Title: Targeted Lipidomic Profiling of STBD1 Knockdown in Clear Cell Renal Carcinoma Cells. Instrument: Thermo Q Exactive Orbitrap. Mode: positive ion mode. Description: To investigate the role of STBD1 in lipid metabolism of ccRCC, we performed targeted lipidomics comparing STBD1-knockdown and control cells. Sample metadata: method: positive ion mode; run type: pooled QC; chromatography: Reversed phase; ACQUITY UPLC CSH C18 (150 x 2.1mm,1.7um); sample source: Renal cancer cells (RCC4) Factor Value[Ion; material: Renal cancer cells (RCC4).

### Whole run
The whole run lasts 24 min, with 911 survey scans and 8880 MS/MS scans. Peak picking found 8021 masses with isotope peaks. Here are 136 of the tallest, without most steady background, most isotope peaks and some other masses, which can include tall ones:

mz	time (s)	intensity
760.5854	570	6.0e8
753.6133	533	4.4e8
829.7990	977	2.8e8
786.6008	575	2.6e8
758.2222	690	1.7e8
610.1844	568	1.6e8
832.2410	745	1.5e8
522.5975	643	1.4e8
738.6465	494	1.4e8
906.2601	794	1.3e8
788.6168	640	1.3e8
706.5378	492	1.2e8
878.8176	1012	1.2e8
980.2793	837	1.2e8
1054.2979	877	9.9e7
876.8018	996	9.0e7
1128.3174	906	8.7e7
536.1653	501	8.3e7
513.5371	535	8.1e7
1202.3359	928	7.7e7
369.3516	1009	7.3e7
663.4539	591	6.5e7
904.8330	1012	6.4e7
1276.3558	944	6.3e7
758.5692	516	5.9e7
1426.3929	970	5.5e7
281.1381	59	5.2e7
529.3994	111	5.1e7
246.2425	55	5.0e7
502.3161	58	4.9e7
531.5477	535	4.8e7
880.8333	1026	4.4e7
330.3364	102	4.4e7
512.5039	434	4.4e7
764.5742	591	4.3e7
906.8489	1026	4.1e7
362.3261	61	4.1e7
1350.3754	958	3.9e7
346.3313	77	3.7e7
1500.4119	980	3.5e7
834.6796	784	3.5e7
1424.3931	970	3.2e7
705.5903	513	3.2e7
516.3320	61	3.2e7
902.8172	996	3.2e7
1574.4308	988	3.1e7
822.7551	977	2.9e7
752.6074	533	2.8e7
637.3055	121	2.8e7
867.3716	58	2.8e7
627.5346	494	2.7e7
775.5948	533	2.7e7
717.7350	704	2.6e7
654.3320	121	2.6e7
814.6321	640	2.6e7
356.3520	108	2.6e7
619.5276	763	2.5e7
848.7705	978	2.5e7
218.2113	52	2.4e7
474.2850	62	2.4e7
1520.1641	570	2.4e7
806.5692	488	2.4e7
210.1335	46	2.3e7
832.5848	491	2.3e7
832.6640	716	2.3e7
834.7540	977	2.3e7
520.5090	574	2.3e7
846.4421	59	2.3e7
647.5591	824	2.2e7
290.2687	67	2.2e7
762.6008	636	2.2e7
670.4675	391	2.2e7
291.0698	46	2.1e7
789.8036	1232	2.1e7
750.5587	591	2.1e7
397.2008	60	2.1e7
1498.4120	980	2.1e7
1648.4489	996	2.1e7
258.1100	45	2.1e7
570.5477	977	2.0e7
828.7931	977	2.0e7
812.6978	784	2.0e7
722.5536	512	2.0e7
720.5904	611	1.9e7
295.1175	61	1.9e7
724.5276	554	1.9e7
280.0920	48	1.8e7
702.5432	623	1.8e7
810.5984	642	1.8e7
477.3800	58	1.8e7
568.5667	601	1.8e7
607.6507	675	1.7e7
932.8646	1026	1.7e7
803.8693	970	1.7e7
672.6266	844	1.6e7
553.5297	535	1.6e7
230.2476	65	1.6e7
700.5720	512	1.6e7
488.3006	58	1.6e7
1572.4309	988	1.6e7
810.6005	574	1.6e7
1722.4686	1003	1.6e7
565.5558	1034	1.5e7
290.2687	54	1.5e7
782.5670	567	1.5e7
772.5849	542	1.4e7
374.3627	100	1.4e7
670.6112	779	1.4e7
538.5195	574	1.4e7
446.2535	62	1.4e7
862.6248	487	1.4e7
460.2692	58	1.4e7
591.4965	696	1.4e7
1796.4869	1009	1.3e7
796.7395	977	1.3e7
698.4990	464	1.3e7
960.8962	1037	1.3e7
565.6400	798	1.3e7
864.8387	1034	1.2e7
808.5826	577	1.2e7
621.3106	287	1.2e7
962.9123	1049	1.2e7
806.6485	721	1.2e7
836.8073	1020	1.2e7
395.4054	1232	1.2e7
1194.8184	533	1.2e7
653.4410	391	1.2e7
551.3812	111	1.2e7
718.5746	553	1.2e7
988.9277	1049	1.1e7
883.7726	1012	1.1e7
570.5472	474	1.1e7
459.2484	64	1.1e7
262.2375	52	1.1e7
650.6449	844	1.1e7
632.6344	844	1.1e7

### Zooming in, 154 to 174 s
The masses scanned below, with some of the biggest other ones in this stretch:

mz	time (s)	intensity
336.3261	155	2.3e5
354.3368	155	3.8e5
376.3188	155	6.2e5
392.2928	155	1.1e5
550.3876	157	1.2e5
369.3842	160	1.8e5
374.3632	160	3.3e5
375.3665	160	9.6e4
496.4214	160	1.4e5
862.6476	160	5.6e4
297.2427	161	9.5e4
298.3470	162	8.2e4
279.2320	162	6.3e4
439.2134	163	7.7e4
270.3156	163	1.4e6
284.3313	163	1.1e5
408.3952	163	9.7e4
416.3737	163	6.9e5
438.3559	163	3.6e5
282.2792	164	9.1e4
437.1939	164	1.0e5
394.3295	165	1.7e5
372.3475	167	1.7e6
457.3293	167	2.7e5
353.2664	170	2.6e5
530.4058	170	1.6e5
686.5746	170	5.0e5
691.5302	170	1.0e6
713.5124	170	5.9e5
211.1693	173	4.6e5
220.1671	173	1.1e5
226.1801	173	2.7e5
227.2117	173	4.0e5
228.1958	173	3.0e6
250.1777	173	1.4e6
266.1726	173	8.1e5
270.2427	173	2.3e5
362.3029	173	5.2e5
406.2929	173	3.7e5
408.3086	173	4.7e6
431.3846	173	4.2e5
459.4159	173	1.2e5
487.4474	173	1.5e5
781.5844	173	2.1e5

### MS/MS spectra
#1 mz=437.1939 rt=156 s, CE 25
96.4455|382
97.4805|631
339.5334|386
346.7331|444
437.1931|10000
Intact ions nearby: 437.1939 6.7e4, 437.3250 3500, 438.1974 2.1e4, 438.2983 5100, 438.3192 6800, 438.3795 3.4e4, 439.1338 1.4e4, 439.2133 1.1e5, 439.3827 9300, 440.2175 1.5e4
The ion is C24H30NaO6+. This ion alone may not settle the call.

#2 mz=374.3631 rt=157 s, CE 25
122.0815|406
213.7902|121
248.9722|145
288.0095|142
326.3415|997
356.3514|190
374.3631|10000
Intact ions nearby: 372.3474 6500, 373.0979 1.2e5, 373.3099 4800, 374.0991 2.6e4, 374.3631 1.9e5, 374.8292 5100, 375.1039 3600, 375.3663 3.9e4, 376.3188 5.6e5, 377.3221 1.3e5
Best ion formula, uncertain: C22H48NO3+. This scan alone may not settle the call.

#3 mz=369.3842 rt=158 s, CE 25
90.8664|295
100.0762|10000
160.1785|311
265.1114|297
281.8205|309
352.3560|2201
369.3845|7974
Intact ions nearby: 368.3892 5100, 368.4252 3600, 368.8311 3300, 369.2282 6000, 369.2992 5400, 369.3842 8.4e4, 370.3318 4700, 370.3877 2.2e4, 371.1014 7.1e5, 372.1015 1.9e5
Best ion formula, uncertain: C23H49N2O+.
Assigned peaks:
  369.3845 = C23H49N2O+ precursor
  100.0762 = C5H10NO+
Chance of each structure for C23H48N2O [M+H]+:
  N-[2-[heptadecyl(methyl)amino]ethyl]-N-methylacetamide, CCCCCCCCCCCCCCCCCN(C)CCN(C)C(C)=O 11%
  4-amino-N-octadecylpentanamide, CCCCCCCCCCCCCCCCCCNC(=O)CCC(C)N 4%
  none of these 85%

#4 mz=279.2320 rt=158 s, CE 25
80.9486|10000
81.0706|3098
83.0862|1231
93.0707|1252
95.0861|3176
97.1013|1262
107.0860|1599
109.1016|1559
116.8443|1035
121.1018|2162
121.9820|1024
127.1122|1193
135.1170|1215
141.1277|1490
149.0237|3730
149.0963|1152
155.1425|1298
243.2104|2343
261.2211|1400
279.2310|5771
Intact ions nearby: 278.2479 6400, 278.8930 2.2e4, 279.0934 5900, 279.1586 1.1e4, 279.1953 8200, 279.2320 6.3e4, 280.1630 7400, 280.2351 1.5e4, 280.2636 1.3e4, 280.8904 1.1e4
Small ions: 141.1277 C9H17O+, 135.1170 C10H15+, 127.1122 C8H15O+, 121.1018 C9H13+, 109.1016 C8H13+, 107.0860 C8H11+, 97.1013 C7H13+, 95.0861 C7H11+, 93.0707 C7H9+, 83.0862 C6H11+, 81.0706 C6H9+.

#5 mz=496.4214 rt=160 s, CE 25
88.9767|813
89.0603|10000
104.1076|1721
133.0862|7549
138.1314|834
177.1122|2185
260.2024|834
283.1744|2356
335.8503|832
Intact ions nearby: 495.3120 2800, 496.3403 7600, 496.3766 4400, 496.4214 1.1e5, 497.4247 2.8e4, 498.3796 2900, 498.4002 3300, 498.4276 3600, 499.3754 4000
Likely formula C26H54O7 ([M+NH4]+, ion C26H58NO7+).
Assigned peaks:
  260.2024 = C17H26NO+

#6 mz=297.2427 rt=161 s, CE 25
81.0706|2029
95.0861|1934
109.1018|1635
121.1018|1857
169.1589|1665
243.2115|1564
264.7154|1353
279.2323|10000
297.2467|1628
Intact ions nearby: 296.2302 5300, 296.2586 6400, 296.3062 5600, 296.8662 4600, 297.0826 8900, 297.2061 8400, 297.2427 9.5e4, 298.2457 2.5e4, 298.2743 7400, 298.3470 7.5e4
The ion is C18H33O3+.
Assigned peaks:
  297.2467 = C18H33O3+ precursor
  279.2323 = C18H31O2+
  243.2115 = C18H27+
  169.1589 = C11H21O+
  121.1018 = C9H13+
  109.1018 = C8H13+
  95.0861 = C7H11+
  81.0706 = C6H9+

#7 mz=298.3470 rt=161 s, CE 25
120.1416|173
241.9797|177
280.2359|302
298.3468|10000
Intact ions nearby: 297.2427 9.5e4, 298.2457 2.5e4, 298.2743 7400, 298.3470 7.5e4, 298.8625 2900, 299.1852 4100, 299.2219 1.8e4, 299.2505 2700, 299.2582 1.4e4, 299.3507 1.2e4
Best ion formula, uncertain: C20H44N+.

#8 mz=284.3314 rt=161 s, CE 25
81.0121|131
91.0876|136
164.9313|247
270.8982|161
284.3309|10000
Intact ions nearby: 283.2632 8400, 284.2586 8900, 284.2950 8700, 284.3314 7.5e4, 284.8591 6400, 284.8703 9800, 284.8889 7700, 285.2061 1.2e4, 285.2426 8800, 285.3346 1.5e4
Best ion formula, uncertain: C19H42N+.

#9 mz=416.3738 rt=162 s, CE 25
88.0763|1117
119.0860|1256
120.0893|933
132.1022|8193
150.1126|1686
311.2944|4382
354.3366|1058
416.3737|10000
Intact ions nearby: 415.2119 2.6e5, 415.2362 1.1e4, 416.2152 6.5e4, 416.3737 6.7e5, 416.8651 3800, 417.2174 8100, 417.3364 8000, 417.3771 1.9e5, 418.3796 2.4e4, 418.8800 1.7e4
Tentatively CCCCCCCCCCCCCCCCCC(=O)OCCN(CCO)CCO or a related isomer (C24H49NO4, [M+H]+). Class: Fatty Acyls.
Assigned peaks:
  416.3737 = C24H50NO4+ precursor
  150.1126 = C6H16NO3+
  132.1022 = C6H14NO2+
  119.0860 = C9H11+
  88.0763 = C4H10NO+

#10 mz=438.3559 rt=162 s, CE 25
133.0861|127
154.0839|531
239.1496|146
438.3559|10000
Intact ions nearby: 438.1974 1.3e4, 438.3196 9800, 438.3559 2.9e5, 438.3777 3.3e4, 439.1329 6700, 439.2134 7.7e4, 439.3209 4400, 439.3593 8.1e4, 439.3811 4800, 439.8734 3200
Comes out with scan 9, and together they fit one molecule, C24H49NO4, as [M+H]+ there and [M+Na]+ here. Tentatively CCCCCCCCCCCCCCCCCC(=O)OCCN(CCO)CCO or a related isomer (C24H49NO4, [M+Na]+). Class: Fatty Acyls. This ion alone may not settle the call.
Assigned peaks:
  438.3559 = C24H49NNaO4+ precursor
  154.0839 = C6H13NNaO2+

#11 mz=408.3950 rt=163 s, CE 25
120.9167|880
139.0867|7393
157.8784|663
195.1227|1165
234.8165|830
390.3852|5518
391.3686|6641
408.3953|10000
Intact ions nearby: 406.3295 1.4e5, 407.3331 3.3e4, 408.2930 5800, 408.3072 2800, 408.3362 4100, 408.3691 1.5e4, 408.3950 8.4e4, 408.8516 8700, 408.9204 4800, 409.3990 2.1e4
The ion is C25H50N3O+.
Assigned peaks:
  408.3953 = C25H50N3O+ precursor
  390.3852 = C25H48N3+
  139.0867 = C7H11N2O+

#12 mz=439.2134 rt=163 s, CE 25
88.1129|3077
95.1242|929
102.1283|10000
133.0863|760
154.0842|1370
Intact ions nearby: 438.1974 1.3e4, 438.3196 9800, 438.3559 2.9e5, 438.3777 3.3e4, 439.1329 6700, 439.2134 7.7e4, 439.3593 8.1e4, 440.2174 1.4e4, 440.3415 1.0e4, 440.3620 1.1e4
Small ions: 133.0863 C6H13O3+, 102.1283 C6H16N+, 88.1129 C5H14N+. The spectrum may be mixed.

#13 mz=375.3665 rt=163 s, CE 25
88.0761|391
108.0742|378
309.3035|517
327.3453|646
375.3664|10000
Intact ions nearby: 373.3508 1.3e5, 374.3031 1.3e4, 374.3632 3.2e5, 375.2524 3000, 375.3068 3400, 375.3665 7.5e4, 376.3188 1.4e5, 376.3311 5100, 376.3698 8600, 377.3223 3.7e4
Best ion formula, uncertain: C22H48NO3+. What was isolated is the M+1 isotope of that ion.

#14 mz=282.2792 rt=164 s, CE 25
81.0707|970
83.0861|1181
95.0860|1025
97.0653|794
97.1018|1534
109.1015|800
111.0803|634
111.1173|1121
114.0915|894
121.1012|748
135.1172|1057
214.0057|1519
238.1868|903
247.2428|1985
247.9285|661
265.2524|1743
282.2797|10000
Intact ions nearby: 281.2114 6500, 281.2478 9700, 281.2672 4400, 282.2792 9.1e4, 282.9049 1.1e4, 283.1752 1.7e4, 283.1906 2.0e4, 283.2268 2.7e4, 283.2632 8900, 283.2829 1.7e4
The ion is C18H36NO+.
Assigned peaks:
  282.2797 = C18H36NO+ precursor
  247.2428 = C18H31+
  135.1172 = C10H15+
  121.1012 = C9H13+
  114.0915 = C6H12NO+
  111.1173 = C8H15+
  111.0803 = C7H11O+
  109.1015 = C8H13+
  97.1018 = C7H13+
  97.0653 = C6H9O+
  95.0860 = C7H11+
  83.0861 = C6H11+
  81.0707 = C6H9+

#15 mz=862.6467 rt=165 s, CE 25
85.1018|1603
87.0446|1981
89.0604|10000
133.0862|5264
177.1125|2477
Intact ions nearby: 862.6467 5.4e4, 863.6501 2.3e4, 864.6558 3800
Likely formula C43H88O15 ([M+NH4]+, ion C43H92NO15+). This scan alone may not settle the call.
Assigned peaks:
  177.1125 = C8H17O4+
  133.0862 = C6H13O3+
  89.0604 = C4H9O2+
  87.0446 = C4H7O2+
  85.1018 = C6H13+
Chance of each structure for C43H88O15 [M+NH4]+:
  CCCCCCCCCCCCCCCOCCOCCOCCOCCOCCOCCOCCOCCOCCOCCOCCOCCOCCOCCO 15%
  CCCCCCCCCCCCCOCC(C)OCC(C)OCCOCCOCCOCCOCCOCCOCCOCCOCCOCCOCCOCCO (in silico) 4%
  none of these 81%

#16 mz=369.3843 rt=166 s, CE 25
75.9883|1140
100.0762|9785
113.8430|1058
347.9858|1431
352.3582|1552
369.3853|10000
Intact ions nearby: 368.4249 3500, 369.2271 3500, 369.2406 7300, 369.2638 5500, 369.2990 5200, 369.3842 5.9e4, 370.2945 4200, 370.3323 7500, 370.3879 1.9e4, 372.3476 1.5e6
The ion is C23H49N2O+.
Assigned peaks:
  369.3853 = C23H49N2O+ precursor
  352.3582 = C23H46NO+
  100.0762 = C5H10NO+

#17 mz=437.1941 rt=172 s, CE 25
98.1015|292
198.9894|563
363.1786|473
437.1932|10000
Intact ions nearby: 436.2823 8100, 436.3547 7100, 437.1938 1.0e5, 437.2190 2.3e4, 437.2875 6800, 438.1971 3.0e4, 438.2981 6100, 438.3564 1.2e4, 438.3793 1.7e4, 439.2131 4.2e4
Best ion formula, uncertain: C24H30NaO6+. This ion alone may not settle the call.

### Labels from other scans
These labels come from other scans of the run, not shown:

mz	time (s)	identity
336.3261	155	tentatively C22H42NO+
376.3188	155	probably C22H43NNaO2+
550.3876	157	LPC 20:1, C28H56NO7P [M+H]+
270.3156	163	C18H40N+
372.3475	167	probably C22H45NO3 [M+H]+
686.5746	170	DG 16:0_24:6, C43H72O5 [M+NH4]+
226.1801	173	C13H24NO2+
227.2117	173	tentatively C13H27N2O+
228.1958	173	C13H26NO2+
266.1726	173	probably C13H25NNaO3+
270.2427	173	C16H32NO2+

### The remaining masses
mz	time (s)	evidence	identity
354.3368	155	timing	probably [M+H]+ of the molecule that gives 376.3188 (C22H43NO2)
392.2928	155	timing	probably [M+K]+ of the molecule that gives 376.3188 (C22H43NO2)
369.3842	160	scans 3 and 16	tentatively C23H49N2O+
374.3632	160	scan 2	tentatively C22H48NO3+
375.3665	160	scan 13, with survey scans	probably an isotope peak of 374.3632
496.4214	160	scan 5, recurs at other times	probably C26H54O7 [M+NH4]+ (perhaps background, or a peak's tail)
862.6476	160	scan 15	probably C43H88O15 [M+NH4]+
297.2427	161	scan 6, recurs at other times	C18H33O3+ (perhaps background, or a peak's tail)
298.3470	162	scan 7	tentatively C20H44N+
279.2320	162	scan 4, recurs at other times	unassigned (perhaps background, or a peak's tail)
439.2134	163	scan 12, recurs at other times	unassigned (perhaps background, or a peak's tail)
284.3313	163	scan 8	tentatively C19H42N+
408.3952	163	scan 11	C25H50N3O+
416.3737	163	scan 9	tentatively CCCCCCCCCCCCCCCCCC(=O)OCCN(CCO)CCO or an isomer, C24H49NO4 [M+H]+, usually a lab contaminant
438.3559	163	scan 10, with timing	probably [M+Na]+ of the molecule that gives 416.3737 (tentatively CCCCCCCCCCCCCCCCCC(=O)OCCN(CCO)CCO or an isomer), usually a lab contaminant
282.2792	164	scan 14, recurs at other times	C18H36NO+ (perhaps background, or a peak's tail)
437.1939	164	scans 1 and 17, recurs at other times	probably C24H30NaO6+ (perhaps background, or a peak's tail)
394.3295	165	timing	probably [M+Na]+ of the molecule that gives 372.3475 (C22H45NO3)
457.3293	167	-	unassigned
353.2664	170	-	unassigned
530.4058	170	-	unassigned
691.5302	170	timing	probably [M+Na]+ of the molecule that gives 686.5746 (DG 16:0_24:6)
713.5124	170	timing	probably [M+2Na-H]+ of the molecule that gives 686.5746 (DG 16:0_24:6)
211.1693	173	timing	probably [M+H-NH3]+ of the molecule that gives 228.1958 (C13H25NO2)
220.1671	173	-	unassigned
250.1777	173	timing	probably [M+Na]+ of the molecule that gives 228.1958 (C13H25NO2)
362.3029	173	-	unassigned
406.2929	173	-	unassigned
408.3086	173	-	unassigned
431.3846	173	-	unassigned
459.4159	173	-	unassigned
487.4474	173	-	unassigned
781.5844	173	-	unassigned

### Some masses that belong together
- At 155 s, 3 masses probably come from one molecule, C22H43NO2: 376.3188 [M+Na]+, 354.3368 [M+H]+ and 392.2928 [M+K]+.
- At 163 s, 2 masses probably come from one molecule, tentatively CCCCCCCCCCCCCCCCCC(=O)OCCN(CCO)CCO or an isomer (C24H49NO4), usually a lab contaminant: 416.3737 [M+H]+ and 438.3559 [M+Na]+.
- At 167 s, 2 masses probably come from one molecule, C22H45NO3: 372.3475 [M+H]+ and 394.3295 [M+Na]+.
- At 170 s, 3 masses probably come from one molecule, DG 16:0_24:6 (C43H72O5): 686.5746 [M+NH4]+, 691.5302 [M+Na]+ and 713.5124 [M+2Na-H]+.
- At 173 s, 3 masses probably come from one molecule, C13H25NO2: 228.1958 [M+H]+, 250.1777 [M+Na]+ and 211.1693 [M+H-NH3]+.